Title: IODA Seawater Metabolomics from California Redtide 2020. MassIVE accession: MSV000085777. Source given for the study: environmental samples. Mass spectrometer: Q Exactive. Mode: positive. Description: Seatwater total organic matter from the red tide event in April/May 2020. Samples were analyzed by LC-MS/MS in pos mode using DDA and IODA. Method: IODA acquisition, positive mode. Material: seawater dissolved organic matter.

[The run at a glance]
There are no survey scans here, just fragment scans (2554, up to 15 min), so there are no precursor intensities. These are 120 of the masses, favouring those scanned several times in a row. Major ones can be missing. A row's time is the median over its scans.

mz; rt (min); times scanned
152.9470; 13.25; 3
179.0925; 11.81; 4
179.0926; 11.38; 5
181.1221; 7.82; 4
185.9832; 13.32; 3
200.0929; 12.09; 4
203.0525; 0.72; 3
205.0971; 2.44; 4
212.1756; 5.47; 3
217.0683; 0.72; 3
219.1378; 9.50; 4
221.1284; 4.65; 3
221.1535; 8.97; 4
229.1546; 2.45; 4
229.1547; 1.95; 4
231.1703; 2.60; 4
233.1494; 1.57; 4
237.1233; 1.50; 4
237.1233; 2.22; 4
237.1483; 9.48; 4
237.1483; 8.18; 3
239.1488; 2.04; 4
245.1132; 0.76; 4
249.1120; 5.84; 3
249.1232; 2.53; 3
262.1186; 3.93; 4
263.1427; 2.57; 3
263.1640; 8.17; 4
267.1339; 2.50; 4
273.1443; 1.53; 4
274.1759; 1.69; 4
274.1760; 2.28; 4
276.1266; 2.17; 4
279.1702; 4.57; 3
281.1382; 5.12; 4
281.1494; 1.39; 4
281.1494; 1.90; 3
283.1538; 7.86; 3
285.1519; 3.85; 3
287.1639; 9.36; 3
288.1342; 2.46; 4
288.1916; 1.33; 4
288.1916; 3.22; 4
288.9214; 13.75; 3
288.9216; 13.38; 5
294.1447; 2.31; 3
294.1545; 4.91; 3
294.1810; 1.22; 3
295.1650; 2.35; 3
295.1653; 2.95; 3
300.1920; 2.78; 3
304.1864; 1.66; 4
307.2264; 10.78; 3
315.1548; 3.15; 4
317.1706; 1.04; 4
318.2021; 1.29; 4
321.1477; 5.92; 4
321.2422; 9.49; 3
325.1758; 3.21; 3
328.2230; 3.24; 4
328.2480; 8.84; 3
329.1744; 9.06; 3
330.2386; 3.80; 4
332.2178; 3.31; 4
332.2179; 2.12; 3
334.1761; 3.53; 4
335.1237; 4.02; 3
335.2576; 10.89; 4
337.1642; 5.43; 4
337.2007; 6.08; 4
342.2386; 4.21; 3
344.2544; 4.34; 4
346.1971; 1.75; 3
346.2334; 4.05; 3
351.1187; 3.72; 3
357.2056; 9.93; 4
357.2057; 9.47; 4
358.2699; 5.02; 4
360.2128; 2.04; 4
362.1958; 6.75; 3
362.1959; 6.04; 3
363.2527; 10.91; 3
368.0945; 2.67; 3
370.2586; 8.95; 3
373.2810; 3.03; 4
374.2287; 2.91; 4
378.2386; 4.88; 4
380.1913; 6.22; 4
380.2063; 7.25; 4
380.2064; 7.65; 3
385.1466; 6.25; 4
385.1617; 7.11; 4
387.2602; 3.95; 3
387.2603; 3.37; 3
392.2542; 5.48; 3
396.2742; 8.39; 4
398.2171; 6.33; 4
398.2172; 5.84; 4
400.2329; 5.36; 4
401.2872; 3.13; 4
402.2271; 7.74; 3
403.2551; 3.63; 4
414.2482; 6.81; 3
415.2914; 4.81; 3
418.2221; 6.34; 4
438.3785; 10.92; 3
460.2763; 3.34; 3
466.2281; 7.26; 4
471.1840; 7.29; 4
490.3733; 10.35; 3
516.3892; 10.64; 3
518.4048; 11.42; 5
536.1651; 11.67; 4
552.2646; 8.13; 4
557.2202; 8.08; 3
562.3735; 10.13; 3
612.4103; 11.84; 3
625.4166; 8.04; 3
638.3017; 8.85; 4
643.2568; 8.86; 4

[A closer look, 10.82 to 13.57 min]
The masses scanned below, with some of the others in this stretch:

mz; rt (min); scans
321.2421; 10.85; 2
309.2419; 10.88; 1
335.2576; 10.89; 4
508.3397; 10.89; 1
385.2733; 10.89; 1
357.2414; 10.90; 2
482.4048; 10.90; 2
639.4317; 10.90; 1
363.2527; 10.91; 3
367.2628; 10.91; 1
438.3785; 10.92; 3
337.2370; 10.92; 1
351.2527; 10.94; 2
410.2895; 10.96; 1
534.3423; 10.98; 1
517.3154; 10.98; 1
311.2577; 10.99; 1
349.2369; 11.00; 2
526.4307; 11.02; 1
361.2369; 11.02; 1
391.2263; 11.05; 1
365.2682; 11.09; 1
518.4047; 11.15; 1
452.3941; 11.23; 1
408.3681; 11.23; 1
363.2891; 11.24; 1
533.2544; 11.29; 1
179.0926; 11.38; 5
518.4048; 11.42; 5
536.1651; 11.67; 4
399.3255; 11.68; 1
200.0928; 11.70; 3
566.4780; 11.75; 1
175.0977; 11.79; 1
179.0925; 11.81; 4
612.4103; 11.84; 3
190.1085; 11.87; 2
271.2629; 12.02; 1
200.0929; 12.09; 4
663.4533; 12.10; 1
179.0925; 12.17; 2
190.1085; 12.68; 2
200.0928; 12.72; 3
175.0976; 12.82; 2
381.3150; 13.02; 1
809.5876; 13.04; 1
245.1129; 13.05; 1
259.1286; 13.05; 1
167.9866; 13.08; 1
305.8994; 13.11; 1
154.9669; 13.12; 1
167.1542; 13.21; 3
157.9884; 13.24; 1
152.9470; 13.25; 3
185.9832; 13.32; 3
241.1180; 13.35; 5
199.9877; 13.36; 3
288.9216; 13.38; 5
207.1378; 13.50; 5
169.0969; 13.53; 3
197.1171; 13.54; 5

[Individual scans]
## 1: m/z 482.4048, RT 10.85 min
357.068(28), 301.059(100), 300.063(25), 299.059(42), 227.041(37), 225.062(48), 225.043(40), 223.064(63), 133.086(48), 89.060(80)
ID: The ion is C25H56NO7+.

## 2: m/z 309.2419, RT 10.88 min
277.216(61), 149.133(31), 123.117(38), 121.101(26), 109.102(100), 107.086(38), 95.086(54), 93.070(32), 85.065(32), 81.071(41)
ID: A weak lead: MG 16:2, C19H34O4, [M+H-H2O]+.
Peak assignments:
- m/z 81.071 C6H9+
- m/z 85.065 C5H9O+
- m/z 93.070 C7H9+
- m/z 95.086 C7H11+
- m/z 107.086 C8H11+
- m/z 109.102 C8H13+
- m/z 123.117 C9H15+
- m/z 149.133 C11H17+
- m/z 277.216 C18H29O2+ loss of CH4O

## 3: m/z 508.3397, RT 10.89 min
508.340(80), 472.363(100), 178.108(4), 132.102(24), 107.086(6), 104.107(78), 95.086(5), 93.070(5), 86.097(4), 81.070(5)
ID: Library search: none. Formula: undetermined. Precursor loses HCl to 472.363. By mass alone: 132.102 C6H14NO2+, 107.086 C8H11+, 104.107 C5H14NO+, 95.086 C7H11+.

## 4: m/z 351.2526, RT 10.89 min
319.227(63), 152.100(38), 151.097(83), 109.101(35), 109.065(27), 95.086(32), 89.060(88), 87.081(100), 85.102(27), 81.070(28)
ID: C21H35O4+; most likely C21H34O4 as [M+H]+. No structure assigned.
Peak assignments:
- m/z 81.070 C6H9+
- m/z 85.102 C6H13+
- m/z 87.081 C5H11O+
- m/z 95.086 C7H11+
- m/z 109.065 C7H9O+
- m/z 109.101 C8H13+
- m/z 151.097 C6H15O4+
- m/z 319.227 C20H31O3+ loss of CH4O

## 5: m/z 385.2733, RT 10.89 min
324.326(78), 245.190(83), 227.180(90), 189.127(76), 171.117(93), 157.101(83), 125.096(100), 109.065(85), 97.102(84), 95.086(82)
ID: The ion is C25H37O3+.
Peak assignments:
- m/z 95.086 C7H11+
- m/z 97.102 C7H13+
- m/z 109.065 C7H9O+
- m/z 125.096 C8H13O+
- m/z 157.101 C12H13+
- m/z 171.117 C13H15+
- m/z 189.127 C13H17O+
- m/z 227.180 C17H23+
- m/z 245.190 C17H25O+

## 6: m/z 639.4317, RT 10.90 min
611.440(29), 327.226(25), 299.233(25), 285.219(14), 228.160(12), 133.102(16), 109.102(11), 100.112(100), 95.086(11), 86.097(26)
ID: C33H59N4O8+; most likely C33H58N4O8 as [M+H]+. No structure assigned. This scan alone may not settle the call.
Peak assignments:
- m/z 86.097 C5H12N+
- m/z 95.086 C7H11+
- m/z 100.112 C6H14N+
- m/z 109.102 C8H13+
- m/z 228.160 C12H22NO3+
- m/z 299.233 C16H31N2O3+
- m/z 611.440 C32H59N4O7+ loss of CO
Chance of each structure for C33H58N4O8 [M+H]+:
- Sporidesmolide-I, CC(C)CC1N=C(O)C(C(C)C)N=C(O)C(C(C)C)OC(=O)C(CC(C)C)N(C)C(=O)C(C(C)C)N=C(O)C(C(C)C)OC1=O 0.24
- CC(C)CC1NC(=O)C(C(C)C)NC(=O)CC(C)COC(=O)C(CC(C)C)N(C)C(=O)C(C(C)C)NC(=O)C(C(C)C)OC1=O 0.11
- none of these 0.65

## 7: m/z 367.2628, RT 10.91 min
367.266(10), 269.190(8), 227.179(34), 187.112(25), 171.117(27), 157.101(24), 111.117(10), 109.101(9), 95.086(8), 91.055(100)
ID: Best ion formula, uncertain: C25H35O2+.
Peak assignments:
- m/z 91.055 C7H7+
- m/z 95.086 C7H11+
- m/z 109.101 C8H13+
- m/z 111.117 C8H15+
- m/z 157.101 C12H13+
- m/z 171.117 C13H15+
- m/z 187.112 C13H15O+
- m/z 227.179 C17H23+
- m/z 269.190 C19H25O+ loss of C6H10O
- m/z 367.266 precursor

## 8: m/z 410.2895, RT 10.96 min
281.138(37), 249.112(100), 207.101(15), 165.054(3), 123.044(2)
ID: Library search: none. Candidate ion formulas, none certain: C23H40NO5+ 0.25.

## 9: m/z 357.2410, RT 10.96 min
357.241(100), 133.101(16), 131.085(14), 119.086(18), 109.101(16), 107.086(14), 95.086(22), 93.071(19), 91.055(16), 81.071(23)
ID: C21H34NaO3+; most likely C21H34O3 as [M+Na]+. No structure assigned. This ion alone may not settle the call.
Peak assignments:
- m/z 81.071 C6H9+
- m/z 91.055 C7H7+
- m/z 93.071 C7H9+
- m/z 95.086 C7H11+
- m/z 107.086 C8H11+
- m/z 109.101 C8H13+
- m/z 119.086 C9H11+
- m/z 357.241 precursor

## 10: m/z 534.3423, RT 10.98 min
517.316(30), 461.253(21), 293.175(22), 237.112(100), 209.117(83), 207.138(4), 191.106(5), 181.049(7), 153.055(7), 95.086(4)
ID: C30H48NO7+; most likely C30H44O7 as [M+NH4]+. No structure assigned.
Peak assignments:
- m/z 153.055 C8H9O3+
- m/z 181.049 C9H9O4+
- m/z 191.106 C12H15O2+
- m/z 207.138 C13H19O2+
- m/z 209.117 C12H17O3+
- m/z 237.112 C13H17O4+
- m/z 293.175 C17H25O4+
- m/z 461.253 C26H37O7+ loss of C4H11N
- m/z 517.316 C30H45O7+ loss of NH3

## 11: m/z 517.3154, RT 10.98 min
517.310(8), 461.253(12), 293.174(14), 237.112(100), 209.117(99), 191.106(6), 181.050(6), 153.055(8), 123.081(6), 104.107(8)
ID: Appears at about the same time as scan 10, and together they fit one molecule, C30H44O7, as [M+NH4]+ there and [M+H]+ here. The ion is then C30H45O7+.
Peak assignments:
- m/z 123.081 C8H11O+
- m/z 153.055 C8H9O3+
- m/z 181.050 C9H9O4+
- m/z 191.106 C12H15O2+
- m/z 209.117 C12H17O3+
- m/z 237.112 C13H17O4+
- m/z 293.174 C17H25O4+
- m/z 461.253 C26H37O7+ loss of C4H8

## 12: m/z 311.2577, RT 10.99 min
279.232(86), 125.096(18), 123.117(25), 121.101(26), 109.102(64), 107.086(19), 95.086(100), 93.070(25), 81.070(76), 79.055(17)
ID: The ion is C19H35O3+.
Peak assignments:
- m/z 79.055 C6H7+
- m/z 81.070 C6H9+
- m/z 93.070 C7H9+
- m/z 95.086 C7H11+
- m/z 107.086 C8H11+
- m/z 109.102 C8H13+
- m/z 123.117 C9H15+
- m/z 125.096 C8H13O+
- m/z 279.232 C18H31O2+ loss of CH4O

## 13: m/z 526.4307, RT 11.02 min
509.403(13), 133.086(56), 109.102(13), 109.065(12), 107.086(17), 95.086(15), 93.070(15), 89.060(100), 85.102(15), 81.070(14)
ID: Best ion formula, uncertain: C27H60NO8+. This spectrum alone may not be enough to confirm it.
Peak assignments:
- m/z 81.070 C6H9+
- m/z 85.102 C6H13+
- m/z 93.070 C7H9+
- m/z 95.086 C7H11+
- m/z 107.086 C8H11+
- m/z 109.065 C7H9O+
- m/z 109.102 C8H13+
Chance of each structure for C27H56O8 [M+NH4]+:
- CCCCCCCCCCCCCOCCOCCOCCOCCOCCOCCOCCO 0.11
- CC(C)CCCCCCCCCCOCCOCCOCCOCCOCCOCCOCCO 0.09
- none of these 0.80

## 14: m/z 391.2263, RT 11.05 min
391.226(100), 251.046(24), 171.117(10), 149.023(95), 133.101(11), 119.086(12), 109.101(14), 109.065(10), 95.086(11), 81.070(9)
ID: Best ion formula, uncertain: C26H31O3+.
Peak assignments:
- m/z 81.070 C6H9+
- m/z 95.086 C7H11+
- m/z 109.065 C7H9O+
- m/z 109.101 C8H13+
- m/z 119.086 C9H11+
- m/z 149.023 C8H5O3+
- m/z 171.117 C13H15+
- m/z 391.226 precursor

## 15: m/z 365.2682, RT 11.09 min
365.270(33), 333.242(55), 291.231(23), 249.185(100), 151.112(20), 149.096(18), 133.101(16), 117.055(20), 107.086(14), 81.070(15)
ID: The ion is C22H37O4+. This scan alone may not settle the call.
Peak assignments:
- m/z 81.070 C6H9+
- m/z 107.086 C8H11+
- m/z 117.055 C5H9O3+
- m/z 149.096 C10H13O+
- m/z 151.112 C10H15O+
- m/z 249.185 C16H25O2+
- m/z 291.231 C19H31O2+ loss of C3H6O2
- m/z 333.242 C21H33O3+ loss of CH4O
- m/z 365.270 precursor

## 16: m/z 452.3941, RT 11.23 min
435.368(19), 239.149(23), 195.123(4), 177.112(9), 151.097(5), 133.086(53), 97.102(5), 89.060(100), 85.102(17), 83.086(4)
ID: Likely CCCCCCCCCCCCCCOCCOCCOCCOCCOCCO or a close isomer (C24H50O6, [M+NH4]+). Class: Organooxygen compounds.
Peak assignments:
- m/z 83.086 C6H11+
- m/z 85.102 C6H13+
- m/z 97.102 C7H13+
- m/z 151.097 C6H15O4+
- m/z 239.149 C10H23O6+
- m/z 435.368 C24H51O6+ loss of NH3

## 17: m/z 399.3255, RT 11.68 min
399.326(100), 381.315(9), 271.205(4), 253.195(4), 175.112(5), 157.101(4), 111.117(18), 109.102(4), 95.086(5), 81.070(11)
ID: The ion is C27H43O2+. Class: Steroids and steroid derivatives.
Peak assignments:
- m/z 81.070 C6H9+
- m/z 95.086 C7H11+
- m/z 109.102 C8H13+
- m/z 111.117 C8H15+
- m/z 157.101 C12H13+
- m/z 175.112 C12H15O+
- m/z 253.195 C19H25+
- m/z 271.205 C19H27O+
- m/z 381.315 C27H41O+ loss of H2O
- m/z 399.326 precursor

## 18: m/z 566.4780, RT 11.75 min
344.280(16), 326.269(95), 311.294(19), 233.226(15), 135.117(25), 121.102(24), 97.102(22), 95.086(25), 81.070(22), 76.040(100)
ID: C34H64NO5+; most likely C34H63NO5 as [M+H]+. No structure assigned. Class: Carboxylic acids and derivatives.
Peak assignments:
- m/z 76.040 C2H6NO2+
- m/z 81.070 C6H9+
- m/z 95.086 C7H11+
- m/z 97.102 C7H13+
- m/z 135.117 C10H15+
- m/z 233.226 C17H29+
- m/z 311.294 C20H39O2+
- m/z 326.269 C19H36NO3+
- m/z 344.280 C19H38NO4+
Chance of each structure for C34H63NO5 [M+H]+:
- CC(C)CCCCCCCC=CCCC(=O)OC(CCCCCCCCCCCC(C)C)CC(=O)NCC(=O)O 0.19
- CCCCCC=CCCCCCCCC(=O)OC(CCCCCCCC)CCCCCCCC(=O)NCC(=O)O 0.06
- none of these 0.75

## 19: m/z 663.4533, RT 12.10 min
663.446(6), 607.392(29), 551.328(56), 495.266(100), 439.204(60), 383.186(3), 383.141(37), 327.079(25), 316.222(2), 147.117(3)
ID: Level 2: Tris(2,4-di-tert-butylphenyl)phosphate | C42H63O4P | [M+H]+ | CC(C)(C)c1cc(C(C)(C)C)ccc1OP(=O)(Oc1ccc(C(C)(C)C)cc1C(C)(C)C)Oc1ccc(C(C)(C)C)cc1C(C)(C)C. Compound class: Organic phosphoric acids and derivatives.
Peak assignments:
- m/z 383.141 C22H24O4P+
- m/z 439.204 C26H32O4P+
- m/z 495.266 C30H40O4P+
- m/z 551.328 C34H48O4P+
- m/z 607.392 C38H56O4P+ loss of C4H8

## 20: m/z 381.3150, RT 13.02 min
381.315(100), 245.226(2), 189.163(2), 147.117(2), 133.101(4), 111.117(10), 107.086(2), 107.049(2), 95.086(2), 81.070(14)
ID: The ion is C27H41O+. Class: Steroids and steroid derivatives.
Peak assignments:
- m/z 81.070 C6H9+
- m/z 95.086 C7H11+
- m/z 107.049 C7H7O+
- m/z 107.086 C8H11+
- m/z 111.117 C8H15+
- m/z 147.117 C11H15+
- m/z 189.163 C14H21+
- m/z 245.226 C18H29+
- m/z 381.315 precursor

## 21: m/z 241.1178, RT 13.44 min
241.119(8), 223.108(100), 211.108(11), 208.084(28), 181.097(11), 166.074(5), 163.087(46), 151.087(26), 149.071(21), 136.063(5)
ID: C11H17N2O4+; most likely C11H16N2O4 as [M+H]+. No structure assigned.
Peak assignments:
- m/z 149.071 C8H9N2O+ loss of C3H8O3
- m/z 151.087 C8H11N2O+ loss of C3H6O3
- m/z 163.087 C9H11N2O+ loss of C2H6O3
- m/z 181.097 C9H13N2O2+ loss of C2H4O2
- m/z 208.084 C10H12N2O3+•
- m/z 211.108 C10H15N2O3+ loss of CH2O
- m/z 223.108 C11H15N2O3+ loss of H2O
- m/z 241.119 precursor

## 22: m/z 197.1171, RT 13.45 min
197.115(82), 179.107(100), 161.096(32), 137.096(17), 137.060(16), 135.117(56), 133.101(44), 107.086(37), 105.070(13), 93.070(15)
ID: Putatively Loliolide (C11H16O3, [M+H]+): CC1(C)CC(O)CC2(C)OC(=O)C=C12 Stereochemistry is not determined. Class: Benzofurans.
Peak assignments:
- m/z 93.070 C7H9+
- m/z 105.070 C8H9+ loss of C3H8O3
- m/z 107.086 C8H11+ loss of C3H6O3
- m/z 135.117 C10H15+ loss of CH2O3
- m/z 137.060 C8H9O2+ loss of C3H8O
- m/z 137.096 C9H13O+ loss of C2H4O2
- m/z 161.096 C11H13O+ loss of 2 H2O
- m/z 179.107 C11H15O2+ loss of H2O
- m/z 197.115 precursor

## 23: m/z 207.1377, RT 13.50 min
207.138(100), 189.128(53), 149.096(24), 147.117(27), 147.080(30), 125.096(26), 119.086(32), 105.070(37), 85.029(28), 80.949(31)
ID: C13H19O2+; most likely C13H18O2 as [M+H]+. No structure assigned.
Peak assignments:
- m/z 85.029 C4H5O2+
- m/z 105.070 C8H9+
- m/z 119.086 C9H11+ loss of C4H8O2
- m/z 125.096 C8H13O+ loss of C5H6O
- m/z 147.080 C10H11O+ loss of C3H8O
- m/z 147.117 C11H15+ loss of C2H4O2
- m/z 149.096 C10H13O+ loss of C3H6O
- m/z 189.128 C13H17O+ loss of H2O
- m/z 207.138 precursor

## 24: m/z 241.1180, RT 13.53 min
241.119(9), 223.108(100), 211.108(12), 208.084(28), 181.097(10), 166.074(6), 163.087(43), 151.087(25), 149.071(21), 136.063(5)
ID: C11H17N2O4+; most likely C11H16N2O4 as [M+H]+. No structure assigned.
Peak assignments:
- m/z 149.071 C8H9N2O+ loss of C3H8O3
- m/z 151.087 C8H11N2O+ loss of C3H6O3
- m/z 163.087 C9H11N2O+ loss of C2H6O3
- m/z 181.097 C9H13N2O2+ loss of C2H4O2
- m/z 208.084 C10H12N2O3+•
- m/z 211.108 C10H15N2O3+ loss of CH2O
- m/z 223.108 C11H15N2O3+ loss of H2O
- m/z 241.119 precursor

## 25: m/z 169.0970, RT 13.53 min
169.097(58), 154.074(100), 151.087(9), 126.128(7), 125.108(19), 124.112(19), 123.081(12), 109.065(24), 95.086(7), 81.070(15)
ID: C8H13N2O2+; most likely C8H12N2O2 as [M+H]+. No structure assigned.
Peak assignments:
- m/z 81.070 C6H9+ loss of C2H4N2O2
- m/z 95.086 C7H11+ loss of CH2N2O2
- m/z 109.065 C7H9O+ loss of CH4N2O
- m/z 125.108 C7H13N2+ loss of CO2
- m/z 151.087 C8H11N2O+ loss of H2O
- m/z 154.074 C7H10N2O2+•
- m/z 169.097 precursor

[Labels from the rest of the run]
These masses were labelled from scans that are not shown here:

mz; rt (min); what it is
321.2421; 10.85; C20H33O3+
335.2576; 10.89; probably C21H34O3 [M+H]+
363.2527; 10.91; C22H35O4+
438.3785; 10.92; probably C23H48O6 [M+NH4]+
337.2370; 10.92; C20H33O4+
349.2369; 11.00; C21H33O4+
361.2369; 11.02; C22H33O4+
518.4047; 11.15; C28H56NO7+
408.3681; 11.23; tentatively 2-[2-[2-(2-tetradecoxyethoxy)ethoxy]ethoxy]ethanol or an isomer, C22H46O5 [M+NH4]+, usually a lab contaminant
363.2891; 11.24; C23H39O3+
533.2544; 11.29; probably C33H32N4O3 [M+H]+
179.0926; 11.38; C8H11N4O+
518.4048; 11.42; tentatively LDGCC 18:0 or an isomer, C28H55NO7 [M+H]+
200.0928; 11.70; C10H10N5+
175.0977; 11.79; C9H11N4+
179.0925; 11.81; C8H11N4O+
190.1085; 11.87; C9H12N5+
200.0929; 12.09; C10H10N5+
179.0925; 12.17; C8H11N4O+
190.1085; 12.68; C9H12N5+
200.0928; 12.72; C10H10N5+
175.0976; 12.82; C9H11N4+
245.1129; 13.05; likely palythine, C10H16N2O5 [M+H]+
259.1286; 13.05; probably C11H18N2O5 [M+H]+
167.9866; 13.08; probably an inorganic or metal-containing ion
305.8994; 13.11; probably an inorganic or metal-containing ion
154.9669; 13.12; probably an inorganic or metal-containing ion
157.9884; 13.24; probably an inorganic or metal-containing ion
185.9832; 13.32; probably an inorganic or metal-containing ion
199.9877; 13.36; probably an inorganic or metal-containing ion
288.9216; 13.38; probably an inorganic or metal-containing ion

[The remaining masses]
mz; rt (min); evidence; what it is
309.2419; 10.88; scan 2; tentatively MG 16:2, C19H34O4 [M+H-H2O]+
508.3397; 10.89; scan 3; no label
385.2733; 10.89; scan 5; C25H37O3+
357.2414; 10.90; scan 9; probably C21H34O3 [M+Na]+
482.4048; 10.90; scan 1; probably C25H56NO7+
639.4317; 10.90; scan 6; probably C33H58N4O8 [M+H]+
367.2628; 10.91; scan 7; tentatively C25H35O2+
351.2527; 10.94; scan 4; probably C21H34O4 [M+H]+
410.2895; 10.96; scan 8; no label
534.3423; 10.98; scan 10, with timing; probably [M+NH4]+ of the molecule that gives 517.3154 (C30H44O7)
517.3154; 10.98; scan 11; probably C30H44O7 [M+H]+
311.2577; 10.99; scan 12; C19H35O3+
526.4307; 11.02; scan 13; tentatively C27H60NO8+
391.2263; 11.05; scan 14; tentatively C26H31O3+
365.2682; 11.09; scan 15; probably C22H37O4+
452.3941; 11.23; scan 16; likely CCCCCCCCCCCCCCOCCOCCOCCOCCOCCO or an isomer, C24H50O6 [M+NH4]+, usually a lab contaminant
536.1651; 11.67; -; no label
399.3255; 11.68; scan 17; C27H43O2+
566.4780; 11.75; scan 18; probably C34H63NO5 [M+H]+
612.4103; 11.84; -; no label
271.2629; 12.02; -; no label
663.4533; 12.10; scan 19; putatively Tris(2,4-di-tert-butylphenyl)phosphate, C42H63O4P [M+H]+, usually a lab contaminant
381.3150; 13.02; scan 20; C27H41O+
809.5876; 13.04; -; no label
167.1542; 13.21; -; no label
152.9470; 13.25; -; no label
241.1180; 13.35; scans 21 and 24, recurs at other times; probably C11H16N2O4 [M+H]+ (perhaps background, or a peak's tail)
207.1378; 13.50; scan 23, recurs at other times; probably C13H18O2 [M+H]+ (perhaps background, or a peak's tail)
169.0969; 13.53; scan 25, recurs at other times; probably C8H12N2O2 [M+H]+ (perhaps background, or a peak's tail)
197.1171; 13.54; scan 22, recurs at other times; putatively Loliolide, C11H16O3 [M+H]+ (perhaps background, or a peak's tail)

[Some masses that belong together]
- At 10.98 min, 2 masses probably come from one molecule, C30H44O7: 517.3154 [M+H]+ and 534.3423 [M+NH4]+.